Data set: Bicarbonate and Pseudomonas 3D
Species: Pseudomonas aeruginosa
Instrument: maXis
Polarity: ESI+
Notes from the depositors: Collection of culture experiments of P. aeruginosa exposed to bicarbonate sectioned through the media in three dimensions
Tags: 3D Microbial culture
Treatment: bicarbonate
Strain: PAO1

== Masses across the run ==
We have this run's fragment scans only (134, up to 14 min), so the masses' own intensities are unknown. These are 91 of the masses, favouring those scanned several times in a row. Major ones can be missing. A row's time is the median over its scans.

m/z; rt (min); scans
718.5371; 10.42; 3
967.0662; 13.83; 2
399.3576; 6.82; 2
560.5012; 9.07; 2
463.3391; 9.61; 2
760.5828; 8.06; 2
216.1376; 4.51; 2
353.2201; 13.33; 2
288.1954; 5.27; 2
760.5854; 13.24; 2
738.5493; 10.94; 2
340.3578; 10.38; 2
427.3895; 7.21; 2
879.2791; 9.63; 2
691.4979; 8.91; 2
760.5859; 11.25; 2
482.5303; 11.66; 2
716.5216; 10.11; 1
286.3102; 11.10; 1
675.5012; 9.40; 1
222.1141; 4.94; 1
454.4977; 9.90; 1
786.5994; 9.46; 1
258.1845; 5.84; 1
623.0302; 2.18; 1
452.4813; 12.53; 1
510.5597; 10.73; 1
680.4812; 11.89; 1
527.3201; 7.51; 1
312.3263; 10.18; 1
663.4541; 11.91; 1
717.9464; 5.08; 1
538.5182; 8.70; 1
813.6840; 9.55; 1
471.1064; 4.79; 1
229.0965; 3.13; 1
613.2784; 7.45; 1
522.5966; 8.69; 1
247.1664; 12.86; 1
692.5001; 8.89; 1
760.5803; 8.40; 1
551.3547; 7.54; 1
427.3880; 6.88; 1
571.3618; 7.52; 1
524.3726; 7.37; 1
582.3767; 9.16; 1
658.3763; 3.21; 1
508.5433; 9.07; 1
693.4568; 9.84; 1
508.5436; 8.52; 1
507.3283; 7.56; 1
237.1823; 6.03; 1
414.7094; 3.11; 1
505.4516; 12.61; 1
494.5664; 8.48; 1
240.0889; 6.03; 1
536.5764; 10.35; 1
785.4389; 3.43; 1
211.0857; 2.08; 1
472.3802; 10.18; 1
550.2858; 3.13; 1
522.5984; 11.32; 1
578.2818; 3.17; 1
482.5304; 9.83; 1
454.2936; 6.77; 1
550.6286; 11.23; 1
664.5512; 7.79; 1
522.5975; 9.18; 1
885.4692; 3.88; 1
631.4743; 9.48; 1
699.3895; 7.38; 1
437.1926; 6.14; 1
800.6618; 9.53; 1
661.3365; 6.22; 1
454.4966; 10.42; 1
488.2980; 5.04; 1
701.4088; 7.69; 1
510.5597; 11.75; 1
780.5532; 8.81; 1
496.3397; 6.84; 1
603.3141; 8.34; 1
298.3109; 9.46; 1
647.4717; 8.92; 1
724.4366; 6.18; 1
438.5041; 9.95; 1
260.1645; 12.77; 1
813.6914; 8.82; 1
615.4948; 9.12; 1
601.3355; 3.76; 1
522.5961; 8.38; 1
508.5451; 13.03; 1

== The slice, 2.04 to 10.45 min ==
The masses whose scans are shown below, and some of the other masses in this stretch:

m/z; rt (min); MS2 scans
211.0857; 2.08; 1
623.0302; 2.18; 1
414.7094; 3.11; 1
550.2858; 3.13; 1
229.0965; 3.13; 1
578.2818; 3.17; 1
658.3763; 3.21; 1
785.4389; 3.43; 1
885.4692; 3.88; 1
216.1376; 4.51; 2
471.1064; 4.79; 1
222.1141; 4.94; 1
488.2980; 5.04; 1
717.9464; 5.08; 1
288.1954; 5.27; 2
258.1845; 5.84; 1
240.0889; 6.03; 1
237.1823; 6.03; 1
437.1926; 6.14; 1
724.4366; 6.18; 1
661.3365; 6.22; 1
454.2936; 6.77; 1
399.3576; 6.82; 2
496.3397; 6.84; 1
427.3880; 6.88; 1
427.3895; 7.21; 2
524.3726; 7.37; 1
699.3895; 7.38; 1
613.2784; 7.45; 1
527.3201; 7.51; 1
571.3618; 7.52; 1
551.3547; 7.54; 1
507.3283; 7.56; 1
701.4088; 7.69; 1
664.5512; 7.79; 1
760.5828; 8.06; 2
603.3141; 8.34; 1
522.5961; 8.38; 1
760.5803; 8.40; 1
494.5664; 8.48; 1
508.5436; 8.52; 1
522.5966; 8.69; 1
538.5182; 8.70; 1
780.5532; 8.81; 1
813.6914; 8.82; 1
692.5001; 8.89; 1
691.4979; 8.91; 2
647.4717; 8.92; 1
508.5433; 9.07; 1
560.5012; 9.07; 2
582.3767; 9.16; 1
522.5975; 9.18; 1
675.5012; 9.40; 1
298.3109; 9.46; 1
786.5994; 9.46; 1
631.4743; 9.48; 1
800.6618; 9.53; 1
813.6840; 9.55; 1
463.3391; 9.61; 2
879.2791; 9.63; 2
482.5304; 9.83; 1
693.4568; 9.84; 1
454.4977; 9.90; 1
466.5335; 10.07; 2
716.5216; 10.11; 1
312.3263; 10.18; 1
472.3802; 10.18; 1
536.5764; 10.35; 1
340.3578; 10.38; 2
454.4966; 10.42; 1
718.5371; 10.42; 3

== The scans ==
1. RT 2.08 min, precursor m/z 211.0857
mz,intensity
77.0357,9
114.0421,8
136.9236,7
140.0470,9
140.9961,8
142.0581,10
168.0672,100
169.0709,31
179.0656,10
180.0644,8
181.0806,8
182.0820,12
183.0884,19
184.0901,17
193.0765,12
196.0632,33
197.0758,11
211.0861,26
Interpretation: Likely formula C13H10N2O ([M+H]+, ion C13H11N2O+). This scan alone may not settle the call.
Peak formulas, by exact mass: 211.0861 precursor | 196.0632 C12H8N2O+• | 193.0765 C13H9N2+ (H2O lost) | 168.0672 C11H8N2+•
Possible structures (probability): Pyocyanin, C[n+]1c2ccccc2nc2c([O-])cccc21 as [M+H]+, p=0.21 | 1-Methoxyphenazine, COc1cccc2nc3ccccc3nc12 as [M+H]+, p=0.09 | C[n+]1c2ccccc2nc2cc(O)ccc21 as [M]+, p=0.04 | other, p=0.66

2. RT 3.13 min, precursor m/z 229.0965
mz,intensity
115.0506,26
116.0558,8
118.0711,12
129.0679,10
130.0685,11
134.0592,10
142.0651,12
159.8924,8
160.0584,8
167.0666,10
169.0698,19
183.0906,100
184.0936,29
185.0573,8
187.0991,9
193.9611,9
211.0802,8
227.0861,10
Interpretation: Likely formula C13H12N2O2 ([M+H]+, ion C13H13N2O2+).
Peak formulas, by exact mass: 183.0906 C12H11N2+ (CH2O2 lost) | 142.0651 C10H8N+ (C3H5NO2 lost) | 134.0592 C8H8NO+ (C5H5NO lost) | 115.0506 C4H7N2O2+

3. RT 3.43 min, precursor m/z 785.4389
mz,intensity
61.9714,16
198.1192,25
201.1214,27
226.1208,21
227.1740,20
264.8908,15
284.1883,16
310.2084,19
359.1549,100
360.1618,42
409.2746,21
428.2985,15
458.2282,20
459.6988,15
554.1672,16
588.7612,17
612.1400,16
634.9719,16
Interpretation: Likely formula C35H60N8O12 ([M+H]+, ion C35H61N8O12+). This scan alone may not settle the call.
Peak formulas, by exact mass: 458.2282 C24H32N3O6+ | 310.2084 C11H28N5O5+

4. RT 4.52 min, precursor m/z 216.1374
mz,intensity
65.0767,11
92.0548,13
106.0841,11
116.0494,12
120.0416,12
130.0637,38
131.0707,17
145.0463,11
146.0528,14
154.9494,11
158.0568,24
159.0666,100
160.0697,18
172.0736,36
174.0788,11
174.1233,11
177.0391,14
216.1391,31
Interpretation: Likely formula C14H17NO ([M+H]+, ion C14H18NO+). Much of the strong signal is not assigned to this ion.

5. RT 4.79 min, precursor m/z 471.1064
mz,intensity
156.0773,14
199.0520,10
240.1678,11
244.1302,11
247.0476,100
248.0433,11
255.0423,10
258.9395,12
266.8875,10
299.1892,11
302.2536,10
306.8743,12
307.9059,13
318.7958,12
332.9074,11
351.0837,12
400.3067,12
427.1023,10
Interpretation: Best ion formula, uncertain: C26H16N4NaO4+. This ion alone may not settle the call.

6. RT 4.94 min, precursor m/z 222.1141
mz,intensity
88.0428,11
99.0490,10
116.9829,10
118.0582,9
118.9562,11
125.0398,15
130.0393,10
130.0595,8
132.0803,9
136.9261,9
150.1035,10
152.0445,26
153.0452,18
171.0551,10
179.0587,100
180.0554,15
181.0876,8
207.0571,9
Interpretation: Ranked ion formulas (unconfirmed): C12H16NO3+ 0.09. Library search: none.

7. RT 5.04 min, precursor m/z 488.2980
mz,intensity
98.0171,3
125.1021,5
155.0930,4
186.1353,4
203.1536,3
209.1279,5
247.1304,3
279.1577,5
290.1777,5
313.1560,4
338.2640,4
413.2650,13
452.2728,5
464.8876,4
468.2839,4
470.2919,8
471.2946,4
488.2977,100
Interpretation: Ion formula C26H43NNaO6+; adduct and structure open.

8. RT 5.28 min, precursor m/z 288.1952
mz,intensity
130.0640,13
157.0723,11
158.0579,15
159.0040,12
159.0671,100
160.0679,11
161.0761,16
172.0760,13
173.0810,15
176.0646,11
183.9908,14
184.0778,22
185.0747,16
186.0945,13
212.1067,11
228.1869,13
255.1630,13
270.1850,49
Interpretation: Best ion formula, uncertain: C18H26NO2+.
Peak formulas, by exact mass: 270.1850 C18H24NO+ (H2O lost) | 255.1630 C17H21NO+• | 228.1869 C17H24+• | 172.0760 C11H10NO+ | 159.0671 C10H9NO+• | 130.0640 C9H8N+

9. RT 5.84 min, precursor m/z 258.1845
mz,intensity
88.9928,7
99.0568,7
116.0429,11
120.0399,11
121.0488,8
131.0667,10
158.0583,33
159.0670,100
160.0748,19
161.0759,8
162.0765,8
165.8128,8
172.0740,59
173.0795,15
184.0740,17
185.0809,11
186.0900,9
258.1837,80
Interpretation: Likely formula C17H23NO ([M+H]+, ion C17H24NO+).

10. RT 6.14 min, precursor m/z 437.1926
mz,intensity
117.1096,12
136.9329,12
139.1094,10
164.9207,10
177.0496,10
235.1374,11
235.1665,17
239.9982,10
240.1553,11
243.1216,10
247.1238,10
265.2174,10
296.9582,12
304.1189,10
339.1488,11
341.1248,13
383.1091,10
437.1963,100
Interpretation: Best ion formula, uncertain: C24H30NaO6+. This scan alone may not settle the call.

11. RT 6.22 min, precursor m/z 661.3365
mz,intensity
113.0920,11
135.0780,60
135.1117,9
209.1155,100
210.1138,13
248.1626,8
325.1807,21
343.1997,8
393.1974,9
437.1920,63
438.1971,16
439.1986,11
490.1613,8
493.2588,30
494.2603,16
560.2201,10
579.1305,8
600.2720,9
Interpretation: Likely formula C39H48O9 ([M+H]+, ion C39H49O9+). This scan alone may not settle the call.
Peak formulas, by exact mass: 494.2603 C37H34O+• | 493.2588 C30H37O6+ | 437.1920 C26H29O6+ | 325.1807 C21H25O3+ | 209.1155 C12H17O3+
Possible structures for C39H48O9 [M+H]+ (probability): CC(C)(c1ccc(OCC(O)CO)cc1)c1ccc(OCC(O)COc2ccc(C(C)(C)c3ccc(OCC(O)CO)cc3)cc2)cc1, p=0.30 | COC(O)COc1ccc(C(C)(C)c2ccc(OCC(O)COc3ccc(C(C)(C)c4ccc(OCC(O)OC)cc4)cc3)cc2)cc1, p=0.08 | other, p=0.62

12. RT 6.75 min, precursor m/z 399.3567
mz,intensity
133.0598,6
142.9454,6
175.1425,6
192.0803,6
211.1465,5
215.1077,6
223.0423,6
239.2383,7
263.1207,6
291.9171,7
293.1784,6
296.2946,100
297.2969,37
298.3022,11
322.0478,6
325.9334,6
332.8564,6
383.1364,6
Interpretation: Likely formula C23H46N2O3 ([M+H]+, ion C23H47N2O3+).
Peak formulas, by exact mass: 296.2946 C19H38NO+ | 239.2383 C16H31O+ | 211.1465 C16H19+ | 175.1425 C8H19N2O2+ | 133.0598 C4H9N2O3+
Possible structures for C23H46N2O3 [M+H]+ (probability): pendecamaine, CCCCCCCCCCCCCCCC(=O)NCCC[N+](C)(C)CC(=O)[O-], p=0.50 | other, p=0.50

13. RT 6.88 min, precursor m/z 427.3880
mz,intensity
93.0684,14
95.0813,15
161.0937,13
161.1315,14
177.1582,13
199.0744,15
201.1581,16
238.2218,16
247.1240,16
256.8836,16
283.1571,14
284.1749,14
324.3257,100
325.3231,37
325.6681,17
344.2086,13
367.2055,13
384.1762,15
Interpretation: Best ion formula, uncertain: C25H51N2O3+. This scan alone may not settle the call. Much of the strong signal is not assigned to this ion.

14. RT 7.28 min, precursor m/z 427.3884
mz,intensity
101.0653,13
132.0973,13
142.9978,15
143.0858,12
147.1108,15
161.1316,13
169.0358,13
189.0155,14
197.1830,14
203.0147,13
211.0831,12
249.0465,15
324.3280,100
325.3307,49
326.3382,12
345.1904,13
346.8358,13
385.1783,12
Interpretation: Ion formula C25H51N2O3+; adduct and structure open. This scan alone may not settle the call. Much of the strong signal is not assigned to this ion.

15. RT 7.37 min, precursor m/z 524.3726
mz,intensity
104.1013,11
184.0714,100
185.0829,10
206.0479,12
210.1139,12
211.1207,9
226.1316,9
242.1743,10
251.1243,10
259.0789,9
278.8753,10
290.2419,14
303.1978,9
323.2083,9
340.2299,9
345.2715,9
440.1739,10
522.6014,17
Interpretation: Best ion formula, uncertain: C26H55NO7P+.
Peak formulas, by exact mass: 242.1743 C13H24NO3+

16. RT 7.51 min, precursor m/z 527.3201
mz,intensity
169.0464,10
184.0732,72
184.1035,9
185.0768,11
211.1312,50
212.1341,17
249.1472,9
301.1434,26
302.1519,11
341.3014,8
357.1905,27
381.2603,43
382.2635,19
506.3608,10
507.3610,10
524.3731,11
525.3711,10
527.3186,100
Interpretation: Losses from the precursor: C6H10O4 to 381.2603. No formula scored well. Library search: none.

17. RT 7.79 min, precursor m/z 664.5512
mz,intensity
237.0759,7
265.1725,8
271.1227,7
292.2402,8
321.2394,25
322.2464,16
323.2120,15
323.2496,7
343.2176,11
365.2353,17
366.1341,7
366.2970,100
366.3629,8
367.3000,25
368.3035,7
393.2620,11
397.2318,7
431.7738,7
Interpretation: Best ion formula, uncertain: C40H74NO6+. This scan alone may not settle the call.
Peak formulas, by exact mass: 393.2620 C23H37O5+ | 366.2970 C22H40NO3+ | 321.2394 C20H33O3+ | 237.0759 C12H13O5+

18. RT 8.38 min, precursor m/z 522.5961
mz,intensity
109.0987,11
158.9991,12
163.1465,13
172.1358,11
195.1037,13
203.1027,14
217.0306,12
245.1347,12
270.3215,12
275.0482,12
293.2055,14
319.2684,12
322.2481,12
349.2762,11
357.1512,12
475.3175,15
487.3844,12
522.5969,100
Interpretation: Best ion formula, uncertain: C36H76N+. Much of the strong signal is not assigned to this ion.

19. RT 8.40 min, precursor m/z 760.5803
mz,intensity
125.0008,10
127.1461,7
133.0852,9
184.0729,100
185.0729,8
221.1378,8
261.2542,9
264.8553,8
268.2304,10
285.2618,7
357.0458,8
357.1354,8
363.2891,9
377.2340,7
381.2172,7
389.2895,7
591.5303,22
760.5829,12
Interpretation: Likely formula C42H82NO8P ([M+H]+, ion C42H83NO8P+).
Peak formulas, by exact mass: 760.5829 precursor | 591.5303 C38H71O4+ | 381.2172 C21H34O4P+ | 363.2891 C23H39O3+ | 184.0729 C5H15NO4P+ | 125.0008 C2H6O4P+

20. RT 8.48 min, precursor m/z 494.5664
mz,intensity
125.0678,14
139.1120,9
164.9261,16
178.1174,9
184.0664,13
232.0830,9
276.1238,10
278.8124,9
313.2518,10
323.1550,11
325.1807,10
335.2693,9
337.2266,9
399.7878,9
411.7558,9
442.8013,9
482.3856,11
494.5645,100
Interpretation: Best ion formula, uncertain: C34H72N+.

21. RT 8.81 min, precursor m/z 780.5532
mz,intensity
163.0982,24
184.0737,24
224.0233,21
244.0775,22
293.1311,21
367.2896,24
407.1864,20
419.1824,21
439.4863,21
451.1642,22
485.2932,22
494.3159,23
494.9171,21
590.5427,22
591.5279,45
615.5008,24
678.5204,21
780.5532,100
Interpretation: Likely the lipid PC 36:5 (C44H78NO8P, [M+H]+).
Peak formulas, by exact mass: 780.5532 precursor | 678.5204 C40H73NO5P+ | 494.3159 C28H47O5P+• | 485.2932 C25H44NO6P+• | 439.4863 C30H63O+ | 407.1864 C25H27O5+ | 224.0233 C10H9O4P+• | 184.0737 C5H15NO4P+ | 163.0982 C10H13NO+•

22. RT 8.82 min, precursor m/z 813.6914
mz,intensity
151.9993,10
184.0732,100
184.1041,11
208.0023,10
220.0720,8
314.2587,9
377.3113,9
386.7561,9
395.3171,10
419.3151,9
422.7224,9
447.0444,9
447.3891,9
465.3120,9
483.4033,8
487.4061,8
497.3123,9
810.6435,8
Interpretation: Best ion formula, uncertain: C47H94N2O6P+. This scan alone may not settle the call.
Peak formulas, by exact mass: 220.0720 C8H15NO4P+ | 184.0732 C5H15NO4P+

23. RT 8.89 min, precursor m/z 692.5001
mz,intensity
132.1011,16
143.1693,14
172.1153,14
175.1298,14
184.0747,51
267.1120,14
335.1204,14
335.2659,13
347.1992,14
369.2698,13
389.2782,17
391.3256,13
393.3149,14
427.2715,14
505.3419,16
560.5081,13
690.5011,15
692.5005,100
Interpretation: Tentatively the lipid LPC 32:5 (C40H72NO7P, [M+H-H2O]+).

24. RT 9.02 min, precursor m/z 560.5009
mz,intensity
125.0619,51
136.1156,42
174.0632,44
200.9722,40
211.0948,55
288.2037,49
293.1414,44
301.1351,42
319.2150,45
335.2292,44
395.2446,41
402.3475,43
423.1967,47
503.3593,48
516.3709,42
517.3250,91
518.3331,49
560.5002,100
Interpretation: Ion formula C34H67NNaO3+; adduct and structure open. This ion alone may not settle the call.

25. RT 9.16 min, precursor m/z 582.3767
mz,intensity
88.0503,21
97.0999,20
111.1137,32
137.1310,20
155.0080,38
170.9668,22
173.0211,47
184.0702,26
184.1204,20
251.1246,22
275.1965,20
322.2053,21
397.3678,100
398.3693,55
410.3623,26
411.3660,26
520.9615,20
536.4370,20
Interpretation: Best ion formula, uncertain: C28H57NO9P+.

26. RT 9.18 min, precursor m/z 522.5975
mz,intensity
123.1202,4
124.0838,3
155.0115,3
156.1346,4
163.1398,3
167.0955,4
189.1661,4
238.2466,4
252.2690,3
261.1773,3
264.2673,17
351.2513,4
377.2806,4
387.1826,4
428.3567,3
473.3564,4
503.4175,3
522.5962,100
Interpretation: Best ion formula, uncertain: C36H76N+.

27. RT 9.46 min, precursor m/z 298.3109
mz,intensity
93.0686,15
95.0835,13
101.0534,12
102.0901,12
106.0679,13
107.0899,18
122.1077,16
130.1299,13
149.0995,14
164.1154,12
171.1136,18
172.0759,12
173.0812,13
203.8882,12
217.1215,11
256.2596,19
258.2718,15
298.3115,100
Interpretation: Best ion formula, uncertain: C19H40NO+. Much of the strong signal is not assigned to this ion.

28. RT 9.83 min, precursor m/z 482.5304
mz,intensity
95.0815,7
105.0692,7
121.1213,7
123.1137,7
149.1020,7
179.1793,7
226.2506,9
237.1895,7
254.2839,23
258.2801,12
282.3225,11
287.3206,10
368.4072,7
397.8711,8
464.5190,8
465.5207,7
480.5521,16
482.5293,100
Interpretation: Ion formula C32H68NO+; adduct and structure open. This scan alone may not settle the call.

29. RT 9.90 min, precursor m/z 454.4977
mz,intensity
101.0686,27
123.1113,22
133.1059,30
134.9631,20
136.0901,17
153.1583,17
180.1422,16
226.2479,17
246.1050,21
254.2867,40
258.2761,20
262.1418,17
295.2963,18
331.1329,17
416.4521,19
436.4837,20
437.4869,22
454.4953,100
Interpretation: Best ion formula, uncertain: C30H64NO+. This scan alone may not settle the call. Much of the strong signal is not assigned to this ion.

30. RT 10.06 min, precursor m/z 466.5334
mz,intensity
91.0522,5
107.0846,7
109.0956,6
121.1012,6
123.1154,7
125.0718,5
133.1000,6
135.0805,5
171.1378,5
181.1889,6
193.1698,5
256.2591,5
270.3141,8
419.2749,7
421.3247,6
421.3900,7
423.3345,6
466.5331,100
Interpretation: Best ion formula, uncertain: C32H68N+. This scan alone may not settle the call.

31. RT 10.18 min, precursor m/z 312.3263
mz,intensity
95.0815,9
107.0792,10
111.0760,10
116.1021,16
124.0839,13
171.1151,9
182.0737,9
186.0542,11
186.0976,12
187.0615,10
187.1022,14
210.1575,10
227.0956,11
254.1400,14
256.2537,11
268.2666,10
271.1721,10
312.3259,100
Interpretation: Best ion formula, uncertain: C20H42NO+. This spectrum alone may not be enough to confirm it. Much of the strong signal is not assigned to this ion.

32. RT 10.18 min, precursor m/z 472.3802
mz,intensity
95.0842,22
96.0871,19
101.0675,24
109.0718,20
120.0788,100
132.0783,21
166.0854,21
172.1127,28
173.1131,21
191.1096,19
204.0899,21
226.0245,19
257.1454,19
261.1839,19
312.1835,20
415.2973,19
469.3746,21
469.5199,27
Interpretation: Fragments with one fitting formula: 172.1127 C12H14N+. No formula scored well. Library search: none.

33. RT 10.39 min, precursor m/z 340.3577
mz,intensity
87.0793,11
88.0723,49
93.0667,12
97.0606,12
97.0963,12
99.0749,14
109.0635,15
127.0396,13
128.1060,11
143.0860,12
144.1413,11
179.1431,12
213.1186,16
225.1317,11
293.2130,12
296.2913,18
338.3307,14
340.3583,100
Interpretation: No formula scored well. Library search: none.

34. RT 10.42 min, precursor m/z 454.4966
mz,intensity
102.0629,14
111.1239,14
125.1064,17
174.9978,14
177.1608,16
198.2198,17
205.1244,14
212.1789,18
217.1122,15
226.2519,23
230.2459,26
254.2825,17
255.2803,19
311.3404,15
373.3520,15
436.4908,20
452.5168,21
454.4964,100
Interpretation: Best ion formula, uncertain: C30H64NO+. This scan alone may not settle the call. Much of the strong signal is not assigned to this ion.

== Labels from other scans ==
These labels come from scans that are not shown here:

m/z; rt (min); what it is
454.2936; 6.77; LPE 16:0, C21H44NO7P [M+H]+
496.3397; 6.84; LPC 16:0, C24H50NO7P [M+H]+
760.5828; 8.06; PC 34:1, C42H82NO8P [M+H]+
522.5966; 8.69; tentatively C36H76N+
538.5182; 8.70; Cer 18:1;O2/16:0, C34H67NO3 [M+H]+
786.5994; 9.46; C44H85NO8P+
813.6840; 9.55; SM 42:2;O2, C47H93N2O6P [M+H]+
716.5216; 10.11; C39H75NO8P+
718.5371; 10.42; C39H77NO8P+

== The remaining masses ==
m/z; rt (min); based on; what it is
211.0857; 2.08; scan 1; probably C13H10N2O [M+H]+
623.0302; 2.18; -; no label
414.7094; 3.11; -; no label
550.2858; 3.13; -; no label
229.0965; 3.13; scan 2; probably C13H12N2O2 [M+H]+
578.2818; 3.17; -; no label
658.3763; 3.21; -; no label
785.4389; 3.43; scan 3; probably C35H60N8O12 [M+H]+
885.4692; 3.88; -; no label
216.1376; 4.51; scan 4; probably C14H17NO [M+H]+ (the spectrum may be mixed)
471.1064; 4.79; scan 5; tentatively C26H16N4NaO4+
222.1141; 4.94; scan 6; no label
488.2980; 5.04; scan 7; probably C26H43NNaO6+
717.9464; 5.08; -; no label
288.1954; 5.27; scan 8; tentatively C18H26NO2+
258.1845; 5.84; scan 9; probably C17H23NO [M+H]+
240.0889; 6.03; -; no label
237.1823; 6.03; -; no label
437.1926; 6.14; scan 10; tentatively C24H30NaO6+
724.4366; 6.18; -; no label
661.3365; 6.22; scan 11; probably C39H48O9 [M+H]+
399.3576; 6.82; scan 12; probably C23H46N2O3 [M+H]+
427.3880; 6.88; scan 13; tentatively C25H51N2O3+ (the spectrum may be mixed)
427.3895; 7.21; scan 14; probably C25H51N2O3+ (the spectrum may be mixed)
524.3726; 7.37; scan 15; tentatively C26H55NO7P+
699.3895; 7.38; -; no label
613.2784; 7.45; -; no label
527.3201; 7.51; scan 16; no label
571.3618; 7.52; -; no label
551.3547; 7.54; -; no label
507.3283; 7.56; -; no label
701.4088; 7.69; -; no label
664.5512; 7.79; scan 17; tentatively C40H74NO6+
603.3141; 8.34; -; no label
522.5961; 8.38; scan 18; tentatively C36H76N+ (the spectrum may be mixed)
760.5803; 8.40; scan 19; probably C42H82NO8P [M+H]+
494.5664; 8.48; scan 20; tentatively C34H72N+
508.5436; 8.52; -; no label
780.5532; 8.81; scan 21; likely PC 36:5, C44H78NO8P [M+H]+
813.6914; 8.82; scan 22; tentatively C47H94N2O6P+
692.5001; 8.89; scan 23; tentatively LPC 32:5, C40H72NO7P [M+H-H2O]+
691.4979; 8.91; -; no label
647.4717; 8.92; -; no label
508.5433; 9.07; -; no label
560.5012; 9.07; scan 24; probably C34H67NNaO3+
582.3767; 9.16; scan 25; tentatively C28H57NO9P+
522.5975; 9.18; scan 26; tentatively C36H76N+
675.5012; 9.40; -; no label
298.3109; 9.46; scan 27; tentatively C19H40NO+ (the spectrum may be mixed)
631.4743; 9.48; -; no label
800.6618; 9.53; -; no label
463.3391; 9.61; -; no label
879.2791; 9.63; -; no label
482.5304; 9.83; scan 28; probably C32H68NO+
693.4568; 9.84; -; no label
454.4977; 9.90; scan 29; tentatively C30H64NO+ (the spectrum may be mixed)
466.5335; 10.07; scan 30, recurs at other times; tentatively C32H68N+ (perhaps background, or a peak's tail)
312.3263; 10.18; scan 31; tentatively C20H42NO+ (the spectrum may be mixed)
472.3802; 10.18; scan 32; no label
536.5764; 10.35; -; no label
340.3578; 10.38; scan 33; no label
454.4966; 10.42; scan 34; tentatively C30H64NO+ (the spectrum may be mixed)